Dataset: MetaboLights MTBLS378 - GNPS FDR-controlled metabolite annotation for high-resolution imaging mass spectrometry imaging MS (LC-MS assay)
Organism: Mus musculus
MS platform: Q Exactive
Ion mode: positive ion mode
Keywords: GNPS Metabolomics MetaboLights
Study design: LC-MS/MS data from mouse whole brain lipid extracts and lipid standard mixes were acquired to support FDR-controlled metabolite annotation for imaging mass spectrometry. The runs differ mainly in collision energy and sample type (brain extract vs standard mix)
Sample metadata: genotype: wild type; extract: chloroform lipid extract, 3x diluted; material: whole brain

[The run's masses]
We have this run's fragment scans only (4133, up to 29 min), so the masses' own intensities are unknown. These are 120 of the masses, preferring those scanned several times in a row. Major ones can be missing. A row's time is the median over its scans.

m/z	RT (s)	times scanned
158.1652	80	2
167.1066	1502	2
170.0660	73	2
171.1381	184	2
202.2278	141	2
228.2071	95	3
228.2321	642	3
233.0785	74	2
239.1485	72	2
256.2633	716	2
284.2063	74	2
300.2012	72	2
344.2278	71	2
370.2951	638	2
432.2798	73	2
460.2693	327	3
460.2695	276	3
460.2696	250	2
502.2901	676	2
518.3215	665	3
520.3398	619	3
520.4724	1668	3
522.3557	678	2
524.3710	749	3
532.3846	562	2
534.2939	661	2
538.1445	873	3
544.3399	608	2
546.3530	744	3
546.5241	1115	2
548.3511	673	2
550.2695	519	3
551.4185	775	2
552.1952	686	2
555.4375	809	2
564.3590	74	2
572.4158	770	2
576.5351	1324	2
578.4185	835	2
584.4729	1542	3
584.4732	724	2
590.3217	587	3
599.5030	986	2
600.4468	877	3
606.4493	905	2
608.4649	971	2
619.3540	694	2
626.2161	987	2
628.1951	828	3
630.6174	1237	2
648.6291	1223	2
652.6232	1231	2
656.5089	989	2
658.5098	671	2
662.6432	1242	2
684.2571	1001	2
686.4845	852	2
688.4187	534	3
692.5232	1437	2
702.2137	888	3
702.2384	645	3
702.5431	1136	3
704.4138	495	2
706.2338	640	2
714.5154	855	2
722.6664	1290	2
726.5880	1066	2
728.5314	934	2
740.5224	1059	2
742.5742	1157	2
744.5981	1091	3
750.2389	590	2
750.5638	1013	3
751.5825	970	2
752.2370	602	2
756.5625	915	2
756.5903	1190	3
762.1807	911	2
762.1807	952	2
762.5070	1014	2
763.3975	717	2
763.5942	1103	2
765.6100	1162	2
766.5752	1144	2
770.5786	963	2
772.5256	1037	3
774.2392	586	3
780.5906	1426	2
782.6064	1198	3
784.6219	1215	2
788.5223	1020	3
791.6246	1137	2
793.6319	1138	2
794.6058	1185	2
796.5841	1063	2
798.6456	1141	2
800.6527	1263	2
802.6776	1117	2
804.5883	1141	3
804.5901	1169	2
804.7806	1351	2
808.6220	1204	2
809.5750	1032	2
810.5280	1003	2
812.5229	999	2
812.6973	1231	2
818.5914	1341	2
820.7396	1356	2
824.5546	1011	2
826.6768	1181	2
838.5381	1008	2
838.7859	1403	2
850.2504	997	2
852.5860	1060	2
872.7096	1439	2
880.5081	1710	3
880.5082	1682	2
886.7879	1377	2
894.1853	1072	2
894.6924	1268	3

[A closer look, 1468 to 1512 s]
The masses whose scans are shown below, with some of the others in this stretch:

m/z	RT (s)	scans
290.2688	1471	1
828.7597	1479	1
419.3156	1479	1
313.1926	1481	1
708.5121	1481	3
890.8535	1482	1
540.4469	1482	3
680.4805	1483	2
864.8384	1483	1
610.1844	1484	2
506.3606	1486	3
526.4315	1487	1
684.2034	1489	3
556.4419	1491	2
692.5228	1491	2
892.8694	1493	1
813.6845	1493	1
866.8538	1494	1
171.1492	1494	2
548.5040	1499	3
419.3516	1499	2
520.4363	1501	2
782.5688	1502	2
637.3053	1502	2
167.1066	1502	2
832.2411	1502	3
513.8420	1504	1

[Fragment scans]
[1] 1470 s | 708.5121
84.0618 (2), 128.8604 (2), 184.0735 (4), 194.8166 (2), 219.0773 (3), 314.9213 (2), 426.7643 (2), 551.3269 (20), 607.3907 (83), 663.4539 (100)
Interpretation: Neutral losses: C2H7N to 663.4539. Candidate ion formulas, none certain: C44H71NO4P+, score 0.13. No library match.

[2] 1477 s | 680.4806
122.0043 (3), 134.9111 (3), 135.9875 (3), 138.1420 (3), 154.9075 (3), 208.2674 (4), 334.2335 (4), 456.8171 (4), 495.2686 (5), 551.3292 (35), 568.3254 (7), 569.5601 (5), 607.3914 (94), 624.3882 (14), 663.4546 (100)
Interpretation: Tentatively Tris(2,4-di-tert-butylphenyl)phosphate, CC(C)(C)c1ccc(OP(=O)(Oc2ccc(C(C)(C)C)cc2C(C)(C)C)Oc2ccc(C(C)(C)C)cc2C(C)(C)C)c(C(C)(C)C)c1 (C42H63O4P, [M+NH4]+). A better scan would help confirm this. Estimated probability 0.66.
Ranked candidates for C42H63O4P [M+NH4]+:
  Tris(2,4-di-tert-butylphenyl)phosphate, CC(C)(C)c1ccc(OP(=O)(Oc2ccc(C(C)(C)C)cc2C(C)(C)C)Oc2ccc(C(C)(C)C)cc2C(C)(C)C)c(C(C)(C)C)c1 (0.66)
  something else (0.34)
Annotated peaks:
  m/z 551.3292 C34H48O4P+
  m/z 607.3914 C38H56O4P+
  m/z 663.4546 C42H64O4P+

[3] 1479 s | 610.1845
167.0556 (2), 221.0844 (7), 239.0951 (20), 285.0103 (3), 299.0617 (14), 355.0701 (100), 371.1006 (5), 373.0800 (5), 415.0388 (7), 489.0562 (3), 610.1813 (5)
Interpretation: Reads as siloxane background ion. Estimated probability 0.95.

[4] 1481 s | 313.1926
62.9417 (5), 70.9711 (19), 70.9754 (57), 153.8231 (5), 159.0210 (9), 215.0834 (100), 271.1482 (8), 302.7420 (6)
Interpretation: Ion formula probably C17H30O3P+. A better scan would help confirm this. Estimated probability 0.73.
Annotated peaks:
  m/z 159.0210 C6H8O3P+
  m/z 215.0834 C10H16O3P+

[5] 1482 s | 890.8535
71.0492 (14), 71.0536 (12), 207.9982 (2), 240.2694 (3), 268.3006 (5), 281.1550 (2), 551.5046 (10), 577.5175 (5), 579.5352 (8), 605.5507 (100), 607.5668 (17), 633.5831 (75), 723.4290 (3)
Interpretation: Ion formula probably C57H112NO5+.
Annotated peaks:
  m/z 71.0492 C4H7O+
  m/z 268.3006 C18H38N+
  m/z 551.5046 C35H67O4+
  m/z 577.5175 C37H69O4+
  m/z 579.5352 C37H71O4+
  m/z 605.5507 C39H73O4+
  m/z 607.5668 C39H75O4+
  m/z 633.5831 C41H77O4+

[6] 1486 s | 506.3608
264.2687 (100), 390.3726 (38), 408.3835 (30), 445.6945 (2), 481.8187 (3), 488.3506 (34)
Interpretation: Probably CerP 26:1;O2, C26H52NO6P, as [M+H]+. Estimated probability 0.79.
Annotated peaks:
  m/z 264.2687 C18H34N+
  m/z 408.3835 C26H50NO2+
  m/z 488.3506 C26H51NO5P+

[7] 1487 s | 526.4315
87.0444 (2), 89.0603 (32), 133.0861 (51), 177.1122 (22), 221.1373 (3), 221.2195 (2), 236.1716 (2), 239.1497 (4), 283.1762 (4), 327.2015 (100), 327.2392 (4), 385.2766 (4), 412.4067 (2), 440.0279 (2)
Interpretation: C27H60NO8+; most likely C27H56O8 as [M+NH4]+. No structure assigned. Estimated probability 0.89.
Annotated peaks:
  m/z 327.2015 C14H31O8+

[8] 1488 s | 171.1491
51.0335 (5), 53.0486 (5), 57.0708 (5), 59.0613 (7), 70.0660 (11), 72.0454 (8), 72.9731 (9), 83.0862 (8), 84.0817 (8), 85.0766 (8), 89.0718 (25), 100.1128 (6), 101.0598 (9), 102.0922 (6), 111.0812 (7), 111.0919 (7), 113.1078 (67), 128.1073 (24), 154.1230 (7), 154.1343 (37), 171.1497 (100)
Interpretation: C9H19N2O+; most likely C9H18N2O as [M+H]+. No structure assigned. Estimated probability 0.83.
Annotated peaks:
  m/z 57.0708 C4H9+
  m/z 59.0613 C2H7N2+
  m/z 70.0660 C4H8N+
  m/z 72.0454 C3H6NO+
  m/z 83.0862 C6H11+
  m/z 84.0817 C5H10N+
  m/z 85.0766 C4H9N2+
  m/z 89.0718 C3H9N2O+
  m/z 100.1128 C6H14N+
  m/z 102.0922 C5H12NO+
  m/z 111.0812 C7H11O+
  m/z 111.0919 C6H11N2+
  m/z 113.1078 C6H13N2+
  m/z 128.1073 C7H14NO+
  m/z 154.1230 C9H16NO+
  m/z 171.1497 C9H19N2O+ (precursor)

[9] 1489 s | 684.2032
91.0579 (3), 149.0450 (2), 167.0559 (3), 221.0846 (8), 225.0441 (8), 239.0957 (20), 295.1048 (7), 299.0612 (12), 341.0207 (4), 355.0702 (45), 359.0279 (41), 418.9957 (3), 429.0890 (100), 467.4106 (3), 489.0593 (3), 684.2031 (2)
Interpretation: Reads as siloxane background ion. Estimated probability 0.95.

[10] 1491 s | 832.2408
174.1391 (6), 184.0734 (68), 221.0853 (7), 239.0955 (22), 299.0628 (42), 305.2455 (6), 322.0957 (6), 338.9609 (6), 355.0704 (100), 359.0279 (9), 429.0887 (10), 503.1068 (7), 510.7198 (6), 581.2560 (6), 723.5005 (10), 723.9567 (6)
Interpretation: Reads as siloxane background ion. Estimated probability 0.95.

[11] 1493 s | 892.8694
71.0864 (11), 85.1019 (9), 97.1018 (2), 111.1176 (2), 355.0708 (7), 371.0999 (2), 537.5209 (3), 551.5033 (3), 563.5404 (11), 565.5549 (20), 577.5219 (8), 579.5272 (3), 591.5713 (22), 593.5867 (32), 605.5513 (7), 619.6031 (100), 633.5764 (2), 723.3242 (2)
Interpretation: Level 3: C57H110O5 | [M+NH4]+ | TG O-54:1 or isomer.
Annotated peaks:
  m/z 71.0864 C5H11+
  m/z 85.1019 C6H13+
  m/z 97.1018 C7H13+
  m/z 111.1176 C8H15+
  m/z 551.5033 C35H67O4+
  m/z 563.5404 C37H71O3+
  m/z 593.5867 C39H77O3+
  m/z 619.6031 C41H79O3+

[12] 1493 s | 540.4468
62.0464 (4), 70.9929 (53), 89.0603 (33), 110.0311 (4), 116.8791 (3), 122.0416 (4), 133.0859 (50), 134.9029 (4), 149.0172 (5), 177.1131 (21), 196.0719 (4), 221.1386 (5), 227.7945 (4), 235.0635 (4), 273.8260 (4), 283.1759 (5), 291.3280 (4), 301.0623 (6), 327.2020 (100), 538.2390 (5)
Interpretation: C28H62NO8+; most likely C28H58O8 as [M+NH4]+. No structure assigned. Estimated probability 0.81.
Ranked candidates for C28H58O8 [M+NH4]+:
  CCCCCCCCCCCCCCOCCOCCOCCOCCOCCOCCOCCO (0.25)
  CCCCCCCCCCCCC(C)OCCOCCOCCOCCOCCOCCOCCO (in silico) (0.06)
  something else (0.69)
Annotated peaks:
  m/z 283.1759 C12H27O7+
  m/z 327.2020 C14H31O8+

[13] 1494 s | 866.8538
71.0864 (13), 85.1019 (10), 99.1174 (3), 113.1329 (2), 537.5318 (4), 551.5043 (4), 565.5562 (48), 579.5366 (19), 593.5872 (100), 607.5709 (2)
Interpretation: Ion formula probably C55H112NO5+.
Annotated peaks:
  m/z 71.0864 C5H11+
  m/z 85.1019 C6H13+
  m/z 565.5562 C37H73O3+
  m/z 593.5872 C39H77O3+

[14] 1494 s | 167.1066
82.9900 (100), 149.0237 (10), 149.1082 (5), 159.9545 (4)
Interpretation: Ion formula probably C10H15O2+. Some main peaks are unassigned, so the spectrum may be mixed.

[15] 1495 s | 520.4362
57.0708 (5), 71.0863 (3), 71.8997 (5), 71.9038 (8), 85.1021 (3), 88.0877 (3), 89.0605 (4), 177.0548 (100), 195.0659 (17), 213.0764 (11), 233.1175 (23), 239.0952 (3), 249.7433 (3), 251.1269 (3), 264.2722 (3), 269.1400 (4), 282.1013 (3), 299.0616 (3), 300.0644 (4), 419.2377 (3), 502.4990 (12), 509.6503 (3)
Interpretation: Ion formula probably C32H58NO4+. A better scan would help confirm this. Estimated probability 0.77.
Ranked candidates for C32H54O4 [M+NH4]+:
  Docosyl trans-ferulate, CCCCCCCCCCCCCCCCCCCCCCOC(=O)C=Cc1ccc(O)c(OC)c1 (0.25)
  diethyl 3,6-didecylbenzene-1,2-dicarboxylate, CCCCCCCCCCc1ccc(CCCCCCCCCC)c(C(=O)OCC)c1C(=O)OCC (0.03)
  something else (0.72)
Annotated peaks:
  m/z 57.0708 C4H9+
  m/z 177.0548 C10H9O3+
  m/z 195.0659 C10H11O4+
  m/z 233.1175 C14H17O3+

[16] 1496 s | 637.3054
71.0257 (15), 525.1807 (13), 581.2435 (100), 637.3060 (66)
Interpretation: Ion formula probably C33H51O8P2+. Another ion of the same compound would help confirm this. Estimated probability 0.61.
Annotated peaks:
  m/z 525.1807 C25H35O8P2+
  m/z 581.2435 C29H43O8P2+
  m/z 637.3060 C33H51O8P2+ (precursor)

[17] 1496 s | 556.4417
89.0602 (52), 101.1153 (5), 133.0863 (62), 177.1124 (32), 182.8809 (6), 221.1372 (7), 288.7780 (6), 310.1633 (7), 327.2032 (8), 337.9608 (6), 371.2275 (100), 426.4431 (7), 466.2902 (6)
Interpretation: [M+NH4]+ of C28H58O9; probably Octaethylene glycol monododecyl ether, CCCCCCCCCCCCOCCOCCOCCOCCOCCOCCOCCOCCO or a near isomer. Estimated probability 0.73.
Annotated peaks:
  m/z 89.0602 C4H9O2+
  m/z 133.0863 C6H13O3+
  m/z 177.1124 C8H17O4+
  m/z 371.2275 C16H35O9+

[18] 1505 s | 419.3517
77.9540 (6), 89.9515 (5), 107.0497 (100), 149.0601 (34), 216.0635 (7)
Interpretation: The ion is C27H47O3+. Estimated probability 0.95.
Ranked candidates for C27H46O3 [M+H]+:
  octadecyl 3-(4-hydroxyphenyl)propanoate, CCCCCCCCCCCCCCCCCCOC(=O)CCc1ccc(O)cc1 (0.26)
  21-(4-hydroxyphenyl)henicosanoic acid, O=C(O)CCCCCCCCCCCCCCCCCCCCc1ccc(O)cc1 (0.10)
  3-(4-hydroxyphenyl)propyl octadecanoate, CCCCCCCCCCCCCCCCCC(=O)OCCCc1ccc(O)cc1 (0.08)
  nonadecyl 2-(4-hydroxyphenyl)acetate, CCCCCCCCCCCCCCCCCCCOC(=O)Cc1ccc(O)cc1 (0.05)
  CCCCCCCCCCCCCCCC(=O)OCc1ccc(OC(C)(C)C)cc1 (in silico) (0.03)
  something else (0.48)
Annotated peaks:
  m/z 107.0497 C7H7O+
  m/z 149.0601 C9H9O2+

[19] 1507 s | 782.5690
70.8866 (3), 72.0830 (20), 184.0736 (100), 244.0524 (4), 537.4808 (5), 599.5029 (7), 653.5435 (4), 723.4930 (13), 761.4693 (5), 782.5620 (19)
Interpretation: Probably PC 36:4, C44H80NO8P, as [M+H]+. Estimated probability 0.85.
Annotated peaks:
  m/z 599.5029 C39H67O4+
  m/z 782.5620 C44H81NO8P+ (precursor)

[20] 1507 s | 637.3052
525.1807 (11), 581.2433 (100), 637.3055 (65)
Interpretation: Ion formula probably C37H43FN2NaO5+. Estimated probability 0.55.
Ranked candidates for C37H43FN2O5 [M+Na]+:
  CC(C)c1c(C(=O)Nc2ccccc2)c(-c2ccccc2)c(-c2ccc(F)cc2)n1CCC(O)CC(O)CC(=O)OC(C)(C)C (0.39)
  something else (0.61)
Annotated peaks:
  m/z 525.1807 C29H27FN2NaO5+
  m/z 581.2433 C33H35FN2NaO5+
  m/z 637.3055 C37H43FN2NaO5+ (precursor)

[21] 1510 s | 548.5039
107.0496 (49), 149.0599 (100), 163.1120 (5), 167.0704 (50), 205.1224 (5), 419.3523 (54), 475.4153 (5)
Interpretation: [M+NH4]+ of C35H62O3; probably Irganox 1076, CCCCCCCCCCCCCCCCCCOC(=O)CCc1cc(C(C)(C)C)c(O)c(C(C)(C)C)c1 or a near isomer. Estimated probability 0.73.
Annotated peaks:
  m/z 107.0496 C7H7O+
  m/z 149.0599 C9H9O2+
  m/z 163.1120 C11H15O+
  m/z 167.0704 C9H11O3+
  m/z 205.1224 C13H17O2+
  m/z 419.3523 C27H47O3+
  m/z 475.4153 C31H55O3+

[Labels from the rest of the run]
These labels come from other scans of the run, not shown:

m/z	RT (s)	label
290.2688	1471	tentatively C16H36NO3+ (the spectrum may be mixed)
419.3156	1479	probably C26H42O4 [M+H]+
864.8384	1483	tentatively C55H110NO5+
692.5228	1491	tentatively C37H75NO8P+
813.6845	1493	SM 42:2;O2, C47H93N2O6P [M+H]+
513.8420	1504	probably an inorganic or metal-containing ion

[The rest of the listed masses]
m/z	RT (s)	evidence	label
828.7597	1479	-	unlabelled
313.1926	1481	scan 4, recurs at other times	tentatively C17H30O3P+ (perhaps background, or a peak's tail)
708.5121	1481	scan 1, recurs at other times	unlabelled (perhaps background, or a peak's tail)
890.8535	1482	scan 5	tentatively C57H112NO5+
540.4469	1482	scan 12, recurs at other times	probably C28H58O8 [M+NH4]+ (perhaps background, or a peak's tail)
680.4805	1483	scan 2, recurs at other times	tentatively Tris(2,4-di-tert-butylphenyl)phosphate, C42H63O4P [M+NH4]+, usually a lab contaminant (perhaps background, or a peak's tail)
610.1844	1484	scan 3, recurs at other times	probably a siloxane background ion (perhaps background, or a peak's tail)
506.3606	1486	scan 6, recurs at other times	likely CerP 26:1;O2, C26H52NO6P [M+H]+, often an added standard (perhaps background, or a peak's tail)
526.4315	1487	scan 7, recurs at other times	probably C27H56O8 [M+NH4]+ (perhaps background, or a peak's tail)
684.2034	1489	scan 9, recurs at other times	probably a siloxane background ion (perhaps background, or a peak's tail)
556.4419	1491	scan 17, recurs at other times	likely Octaethylene glycol monododecyl ether or an isomer, C28H58O9 [M+NH4]+, usually a lab contaminant (perhaps background, or a peak's tail)
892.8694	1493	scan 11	tentatively TG O-54:1 or an isomer, C57H110O5 [M+NH4]+
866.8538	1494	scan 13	tentatively C55H112NO5+
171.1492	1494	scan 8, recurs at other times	probably C9H18N2O [M+H]+ (perhaps background, or a peak's tail)
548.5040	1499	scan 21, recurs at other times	likely Irganox 1076 or an isomer, C35H62O3 [M+NH4]+, usually a lab contaminant (perhaps background, or a peak's tail)
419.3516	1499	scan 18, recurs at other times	C27H47O3+ (perhaps background, or a peak's tail)
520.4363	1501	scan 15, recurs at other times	tentatively C32H58NO4+ (perhaps background, or a peak's tail)
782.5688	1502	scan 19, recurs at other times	likely PC 36:4, C44H80NO8P [M+H]+ (perhaps background, or a peak's tail)
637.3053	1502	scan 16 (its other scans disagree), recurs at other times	tentatively C33H51O8P2+ (perhaps background, or a peak's tail)
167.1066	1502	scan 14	tentatively C10H15O2+ (the spectrum may be mixed)
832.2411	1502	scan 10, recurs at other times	probably a siloxane background ion (perhaps background, or a peak's tail)